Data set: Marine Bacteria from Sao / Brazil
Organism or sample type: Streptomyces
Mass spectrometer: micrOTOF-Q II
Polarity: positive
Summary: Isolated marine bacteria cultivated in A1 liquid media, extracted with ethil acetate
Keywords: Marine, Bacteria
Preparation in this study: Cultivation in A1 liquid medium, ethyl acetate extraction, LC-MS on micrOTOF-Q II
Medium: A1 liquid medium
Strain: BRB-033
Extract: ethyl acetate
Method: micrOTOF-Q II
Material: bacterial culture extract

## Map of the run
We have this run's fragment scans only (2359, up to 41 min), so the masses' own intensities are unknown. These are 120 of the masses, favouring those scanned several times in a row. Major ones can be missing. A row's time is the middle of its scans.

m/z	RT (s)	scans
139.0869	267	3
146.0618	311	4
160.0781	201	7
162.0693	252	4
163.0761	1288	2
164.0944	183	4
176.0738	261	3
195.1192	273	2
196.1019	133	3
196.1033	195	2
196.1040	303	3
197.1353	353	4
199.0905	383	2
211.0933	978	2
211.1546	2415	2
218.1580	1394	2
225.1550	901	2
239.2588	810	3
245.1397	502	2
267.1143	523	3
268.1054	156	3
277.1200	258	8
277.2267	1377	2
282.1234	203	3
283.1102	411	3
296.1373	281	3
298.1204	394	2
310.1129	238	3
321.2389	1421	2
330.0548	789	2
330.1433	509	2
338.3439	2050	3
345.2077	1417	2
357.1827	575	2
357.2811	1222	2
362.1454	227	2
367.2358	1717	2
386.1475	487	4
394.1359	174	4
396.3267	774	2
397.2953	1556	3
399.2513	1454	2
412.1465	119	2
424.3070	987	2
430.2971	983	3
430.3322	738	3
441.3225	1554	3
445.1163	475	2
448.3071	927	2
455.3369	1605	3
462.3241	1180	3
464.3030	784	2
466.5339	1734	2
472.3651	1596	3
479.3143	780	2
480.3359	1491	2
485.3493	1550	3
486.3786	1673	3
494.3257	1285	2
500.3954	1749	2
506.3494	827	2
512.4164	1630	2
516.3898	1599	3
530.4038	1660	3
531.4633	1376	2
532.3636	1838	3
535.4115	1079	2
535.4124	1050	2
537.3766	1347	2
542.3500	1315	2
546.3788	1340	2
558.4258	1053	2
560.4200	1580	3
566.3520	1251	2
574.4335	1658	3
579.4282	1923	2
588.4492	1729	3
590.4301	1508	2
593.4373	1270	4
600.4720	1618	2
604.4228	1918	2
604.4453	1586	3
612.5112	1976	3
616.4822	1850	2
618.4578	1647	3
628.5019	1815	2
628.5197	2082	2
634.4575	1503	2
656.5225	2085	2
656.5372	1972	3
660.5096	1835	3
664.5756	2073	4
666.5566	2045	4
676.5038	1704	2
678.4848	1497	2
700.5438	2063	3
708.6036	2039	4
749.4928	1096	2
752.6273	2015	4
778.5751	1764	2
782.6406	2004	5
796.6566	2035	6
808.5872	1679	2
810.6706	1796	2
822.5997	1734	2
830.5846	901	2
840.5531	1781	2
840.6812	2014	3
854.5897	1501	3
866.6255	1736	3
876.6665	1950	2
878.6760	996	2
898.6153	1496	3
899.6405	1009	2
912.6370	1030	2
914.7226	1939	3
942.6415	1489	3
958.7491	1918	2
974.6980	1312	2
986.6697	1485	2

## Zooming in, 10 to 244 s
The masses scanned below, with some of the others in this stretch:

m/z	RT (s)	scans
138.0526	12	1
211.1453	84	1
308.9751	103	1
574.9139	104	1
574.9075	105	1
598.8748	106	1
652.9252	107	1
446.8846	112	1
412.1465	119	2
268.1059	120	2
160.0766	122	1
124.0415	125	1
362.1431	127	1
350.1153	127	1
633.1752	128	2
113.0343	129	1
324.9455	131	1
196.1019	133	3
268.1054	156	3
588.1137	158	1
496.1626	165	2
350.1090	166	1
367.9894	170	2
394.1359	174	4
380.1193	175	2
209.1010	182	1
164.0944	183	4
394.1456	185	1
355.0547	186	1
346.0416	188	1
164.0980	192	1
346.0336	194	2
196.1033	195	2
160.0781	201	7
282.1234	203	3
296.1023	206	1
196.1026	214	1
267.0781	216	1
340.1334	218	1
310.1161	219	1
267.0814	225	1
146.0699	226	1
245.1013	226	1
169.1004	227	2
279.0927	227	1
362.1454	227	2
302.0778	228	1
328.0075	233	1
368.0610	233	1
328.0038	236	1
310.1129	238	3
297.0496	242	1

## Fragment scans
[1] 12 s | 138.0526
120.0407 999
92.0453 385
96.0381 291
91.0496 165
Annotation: Ion formula probably C5H9NNaO2+. (p = 0.83).
Possible structures for C5H9NO2 [M+Na]+ (probability): 0.08 4-oxopentanamide, CC(=O)CCC(N)=O | 0.04 3-amino-4-hydroxypent-4-en-2-one, C=C(O)C(N)C(C)=O | 0.88 something else
Peak assignments: 120.0407 = C5H7NNaO+ (loss of H2O) | 92.0453 = C4H7NNa+ (loss of CH2O2)

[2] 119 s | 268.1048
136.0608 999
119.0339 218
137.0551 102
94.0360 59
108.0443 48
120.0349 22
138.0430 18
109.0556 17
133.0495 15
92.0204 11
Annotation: [M+H]+ of C10H13N5O4, probably Adenosine, Nc1ncnc2c1ncn2C1OC(CO)C(O)C1O. (p = 0.76).
Possible structures for C10H13N5O4 [M+H]+ (probability): 0.76 Adenosine, Nc1ncnc2c1ncn2C1OC(CO)C(O)C1O | 0.24 something else
Peak assignments: 137.0551 = C3H9N2O4+ (loss of C7H5N3) | 136.0608 = C5H6N5+ protonated adenine | 108.0443 = C6H6NO+ (loss of C4H8N4O3)

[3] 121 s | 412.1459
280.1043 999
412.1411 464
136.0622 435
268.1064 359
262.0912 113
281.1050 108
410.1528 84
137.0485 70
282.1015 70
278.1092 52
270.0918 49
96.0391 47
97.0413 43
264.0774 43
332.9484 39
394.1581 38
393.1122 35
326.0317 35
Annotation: Likely formula C16H21N5O8 ([M+H]+, ion C16H22N5O8+). This scan alone may not settle the call. (p = 0.86).
Possible structures for C16H21N5O8 [M+H]+ (probability): 0.13 O=C(O)CCCC(Nc1ncnc2c1ncn2C1OC(CO)C(O)C1O)C(=O)O (in silico) | 0.06 CC1(C(=O)[O-])Nc2c3ncn(C4OC(CO)C(O)C4O)c3nc[n+]2C(C)(O)C1O | 0.81 something else
Peak assignments: 412.1411 = C16H22N5O8+ precursor | 282.1015 = C7H16N5O7+ (loss of C9H6O) | 280.1043 = C11H14N5O4+ (loss of C5H8O4) | 270.0918 = C7H16N3O8+ (loss of C9H6N2) | 268.1064 = C15H14N3O2+ | 264.0774 = C15H10N3O2+ | 136.0622 = C5H6N5+

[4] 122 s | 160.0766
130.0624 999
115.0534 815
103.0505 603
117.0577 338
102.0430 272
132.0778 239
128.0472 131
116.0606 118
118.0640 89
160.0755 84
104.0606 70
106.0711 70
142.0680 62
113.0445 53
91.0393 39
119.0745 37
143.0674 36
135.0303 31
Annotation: Likely formula C10H9NO ([M+H]+, ion C10H10NO+).

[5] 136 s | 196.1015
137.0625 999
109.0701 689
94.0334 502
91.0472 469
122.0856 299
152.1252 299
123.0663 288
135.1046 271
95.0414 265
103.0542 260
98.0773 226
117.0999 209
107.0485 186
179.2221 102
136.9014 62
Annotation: Fragments with one fitting formula: 117.0999 C5H13N2O+.

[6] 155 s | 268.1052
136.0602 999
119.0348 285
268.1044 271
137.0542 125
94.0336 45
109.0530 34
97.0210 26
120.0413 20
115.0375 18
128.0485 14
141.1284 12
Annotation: [M+H]+ of C10H13N5O4, probably Adenosine, Nc1ncnc2c1ncn2C1OC(CO)C(O)C1O. (p = 0.82). Class: Purine nucleosides.
Possible structures for C10H13N5O4 [M+H]+ (probability): 0.82 Adenosine, Nc1ncnc2c1ncn2C1OC(CO)C(O)C1O | 0.18 something else
Peak assignments: 268.1044 = C10H14N5O4+ precursor | 137.0542 = C3H9N2O4+ (loss of C7H5N3)

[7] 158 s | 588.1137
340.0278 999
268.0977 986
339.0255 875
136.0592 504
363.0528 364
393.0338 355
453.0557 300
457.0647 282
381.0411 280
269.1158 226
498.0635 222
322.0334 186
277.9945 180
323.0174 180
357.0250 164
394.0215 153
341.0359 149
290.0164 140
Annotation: Candidate ion formulas, none certain: C30H22NO12+, score 0.09.

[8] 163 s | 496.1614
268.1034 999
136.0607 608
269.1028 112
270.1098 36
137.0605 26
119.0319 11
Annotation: Candidate ion formulas, none certain: C26H26NO9+, score 0.21.

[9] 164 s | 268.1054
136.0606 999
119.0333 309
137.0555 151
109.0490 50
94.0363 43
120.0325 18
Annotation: Composition C10H14N5O4+; not identified further. (p = 1.00). Class: Purine nucleosides.
Peak assignments: 137.0555 = C3H9N2O4+ (loss of C7H5N3) | 136.0606 = C5H6N5+ (loss of C5H8O4)

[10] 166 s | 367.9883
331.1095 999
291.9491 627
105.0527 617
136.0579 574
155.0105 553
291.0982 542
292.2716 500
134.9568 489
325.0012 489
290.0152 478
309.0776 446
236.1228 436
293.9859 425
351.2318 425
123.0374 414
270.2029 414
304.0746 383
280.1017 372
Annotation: Mass differences fit C2H2O3 to 293.9859. Fragments with one fitting formula: 105.0527 C4H9O3+.

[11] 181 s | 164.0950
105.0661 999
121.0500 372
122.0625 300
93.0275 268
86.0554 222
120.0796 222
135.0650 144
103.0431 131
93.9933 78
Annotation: Ion formula probably C7H10N5+. Some main peaks are unassigned, so the spectrum may be mixed.

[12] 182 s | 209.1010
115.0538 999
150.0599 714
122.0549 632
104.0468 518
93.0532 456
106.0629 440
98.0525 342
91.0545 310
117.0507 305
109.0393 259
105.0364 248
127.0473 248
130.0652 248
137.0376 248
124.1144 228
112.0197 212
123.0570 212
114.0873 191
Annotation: Fragments with one fitting formula: 93.0532 C3H9O3+.

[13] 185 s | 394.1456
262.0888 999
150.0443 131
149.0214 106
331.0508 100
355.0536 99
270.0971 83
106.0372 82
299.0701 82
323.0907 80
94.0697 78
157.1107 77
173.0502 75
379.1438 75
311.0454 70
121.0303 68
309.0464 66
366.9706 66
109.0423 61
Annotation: Candidate ion formulas, none certain: C18H24N3O5S+, score 0.10.

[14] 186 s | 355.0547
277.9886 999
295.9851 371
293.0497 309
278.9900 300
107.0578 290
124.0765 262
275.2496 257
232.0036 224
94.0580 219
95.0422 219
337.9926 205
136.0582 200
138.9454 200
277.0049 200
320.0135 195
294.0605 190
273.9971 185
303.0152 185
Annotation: Mass differences fit H2O + NH3 to 320.0135, C6H6 to 277.0049.

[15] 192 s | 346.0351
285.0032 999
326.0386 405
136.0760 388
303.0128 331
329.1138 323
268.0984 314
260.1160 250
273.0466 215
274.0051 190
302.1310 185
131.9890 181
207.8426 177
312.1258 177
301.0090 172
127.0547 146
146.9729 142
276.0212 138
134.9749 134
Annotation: Mass differences fit CH3NO to 301.0090.

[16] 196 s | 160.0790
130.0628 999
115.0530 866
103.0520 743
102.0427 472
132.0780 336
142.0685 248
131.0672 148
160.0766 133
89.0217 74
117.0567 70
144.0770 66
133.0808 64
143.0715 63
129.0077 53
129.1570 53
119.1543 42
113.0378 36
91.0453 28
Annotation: Likely formula C10H9NO ([M+H]+, ion C10H10NO+). (p = 0.75).
Peak assignments: 160.0766 = C10H10NO+ precursor | 130.0628 = C9H8N+ (loss of CH2O) | 115.0530 = C9H7+ (loss of CH3NO) | 103.0520 = C8H7+ (loss of C2H3NO)

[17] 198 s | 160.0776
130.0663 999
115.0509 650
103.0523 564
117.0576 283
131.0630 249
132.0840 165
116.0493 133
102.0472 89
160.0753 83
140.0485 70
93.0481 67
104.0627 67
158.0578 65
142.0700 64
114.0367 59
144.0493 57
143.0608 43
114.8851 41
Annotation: Likely formula C10H9NO ([M+H]+, ion C10H10NO+).

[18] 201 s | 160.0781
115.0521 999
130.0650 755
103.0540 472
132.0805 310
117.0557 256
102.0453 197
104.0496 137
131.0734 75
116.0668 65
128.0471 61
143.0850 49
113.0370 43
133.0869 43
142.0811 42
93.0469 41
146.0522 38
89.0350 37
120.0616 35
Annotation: Likely formula C10H9NO ([M+H]+, ion C10H10NO+). (p = 0.74).
Peak assignments: 132.0805 = C9H10N+ (loss of CO) | 130.0650 = C9H8N+ (loss of CH2O) | 128.0471 = C9H6N+ (loss of CH4O) | 115.0521 = C9H7+ (loss of CH3NO) | 113.0370 = C9H5+ (loss of CH5NO) | 104.0496 = C7H6N+ (loss of C3H4O) | 103.0540 = C8H7+ (loss of C2H3NO)

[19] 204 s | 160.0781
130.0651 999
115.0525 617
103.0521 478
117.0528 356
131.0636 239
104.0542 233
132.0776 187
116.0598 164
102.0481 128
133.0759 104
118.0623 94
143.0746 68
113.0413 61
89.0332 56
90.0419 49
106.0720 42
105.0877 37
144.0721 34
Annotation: Likely formula C10H9NO ([M+H]+, ion C10H10NO+). (p = 0.76).
Peak assignments: 130.0651 = C9H8N+ (loss of CH2O) | 115.0525 = C9H7+ (loss of CH3NO) | 103.0521 = C8H7+ (loss of C2H3NO)

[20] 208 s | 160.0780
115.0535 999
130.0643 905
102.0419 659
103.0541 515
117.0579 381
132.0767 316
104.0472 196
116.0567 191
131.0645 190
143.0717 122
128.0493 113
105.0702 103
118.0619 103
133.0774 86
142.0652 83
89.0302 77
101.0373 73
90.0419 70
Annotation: Likely formula C10H9NO ([M+H]+, ion C10H10NO+). (p = 0.75).
Peak assignments: 142.0652 = C10H8N+ (loss of H2O) | 130.0643 = C9H8N+ (loss of CH2O) | 128.0493 = C9H6N+ (loss of CH4O) | 115.0535 = C9H7+ (loss of CH3NO) | 105.0702 = C8H9+ (loss of C2HNO) | 103.0541 = C8H7+ (loss of C2H3NO) | 101.0373 = C8H5+ (loss of C2H5NO)

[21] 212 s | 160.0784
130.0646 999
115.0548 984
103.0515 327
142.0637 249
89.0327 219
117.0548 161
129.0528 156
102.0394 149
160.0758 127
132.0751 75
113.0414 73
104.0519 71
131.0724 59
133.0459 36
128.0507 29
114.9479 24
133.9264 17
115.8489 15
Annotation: Likely formula C10H9NO ([M+H]+, ion C10H10NO+). (p = 0.75).
Peak assignments: 160.0758 = C10H10NO+ precursor | 142.0637 = C10H8N+ (loss of H2O) | 130.0646 = C9H8N+ (loss of CH2O) | 115.0548 = C9H7+ (loss of CH3NO)

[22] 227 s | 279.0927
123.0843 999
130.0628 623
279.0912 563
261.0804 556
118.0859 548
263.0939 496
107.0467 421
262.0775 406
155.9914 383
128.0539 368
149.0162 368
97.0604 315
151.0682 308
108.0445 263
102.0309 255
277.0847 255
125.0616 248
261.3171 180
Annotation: Mass differences fit H2O to 261.0804. Fragments with one fitting formula: 118.0859 C5H12NO2+.

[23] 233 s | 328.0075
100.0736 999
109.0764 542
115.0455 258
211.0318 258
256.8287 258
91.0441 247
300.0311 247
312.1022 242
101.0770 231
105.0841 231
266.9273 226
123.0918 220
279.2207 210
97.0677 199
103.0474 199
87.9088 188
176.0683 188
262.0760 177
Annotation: Fragments with one fitting formula: 123.0918 C7H11N2+, 109.0764 C6H9N2+.

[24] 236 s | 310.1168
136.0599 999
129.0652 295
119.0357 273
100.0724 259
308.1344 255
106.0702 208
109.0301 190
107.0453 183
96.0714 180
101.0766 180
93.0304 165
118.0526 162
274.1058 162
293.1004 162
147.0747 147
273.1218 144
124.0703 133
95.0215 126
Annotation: No annotation.

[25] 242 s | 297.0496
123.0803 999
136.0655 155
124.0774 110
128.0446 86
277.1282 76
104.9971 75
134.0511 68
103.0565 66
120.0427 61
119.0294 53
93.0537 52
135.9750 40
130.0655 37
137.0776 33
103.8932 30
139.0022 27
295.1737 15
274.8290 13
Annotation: Fragments with one fitting formula: 93.0537 C3H9O3+. Candidate ion formulas, none certain: C10H12F3N2O3S+, score 0.11.

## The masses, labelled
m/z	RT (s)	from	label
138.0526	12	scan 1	tentatively C5H9NNaO2+
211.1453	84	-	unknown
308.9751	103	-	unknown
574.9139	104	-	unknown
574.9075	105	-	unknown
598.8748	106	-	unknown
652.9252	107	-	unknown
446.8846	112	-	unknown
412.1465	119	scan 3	probably C16H21N5O8 [M+H]+
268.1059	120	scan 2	likely Adenosine, C10H13N5O4 [M+H]+
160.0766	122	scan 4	probably C10H9NO [M+H]+
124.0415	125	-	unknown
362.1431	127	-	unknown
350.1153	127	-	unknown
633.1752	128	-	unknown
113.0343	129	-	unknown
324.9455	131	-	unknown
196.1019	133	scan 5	unknown
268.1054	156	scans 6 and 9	likely Adenosine, C10H13N5O4 [M+H]+
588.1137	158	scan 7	unknown
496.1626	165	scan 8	unknown
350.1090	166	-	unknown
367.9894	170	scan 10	unknown
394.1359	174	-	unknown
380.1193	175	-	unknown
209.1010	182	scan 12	unknown
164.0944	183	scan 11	tentatively C7H10N5+ (the spectrum may be mixed)
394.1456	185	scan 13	unknown
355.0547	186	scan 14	unknown
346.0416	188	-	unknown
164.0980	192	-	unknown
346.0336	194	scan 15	unknown
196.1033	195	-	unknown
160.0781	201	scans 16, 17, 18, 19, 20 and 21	probably C10H9NO [M+H]+
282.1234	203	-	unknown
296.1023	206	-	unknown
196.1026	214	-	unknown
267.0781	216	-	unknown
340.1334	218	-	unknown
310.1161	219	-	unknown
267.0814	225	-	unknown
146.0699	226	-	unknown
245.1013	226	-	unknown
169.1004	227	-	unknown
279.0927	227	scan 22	unknown
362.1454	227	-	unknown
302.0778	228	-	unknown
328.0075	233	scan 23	unknown
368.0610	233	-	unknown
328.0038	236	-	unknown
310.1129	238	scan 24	unknown
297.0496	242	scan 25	unknown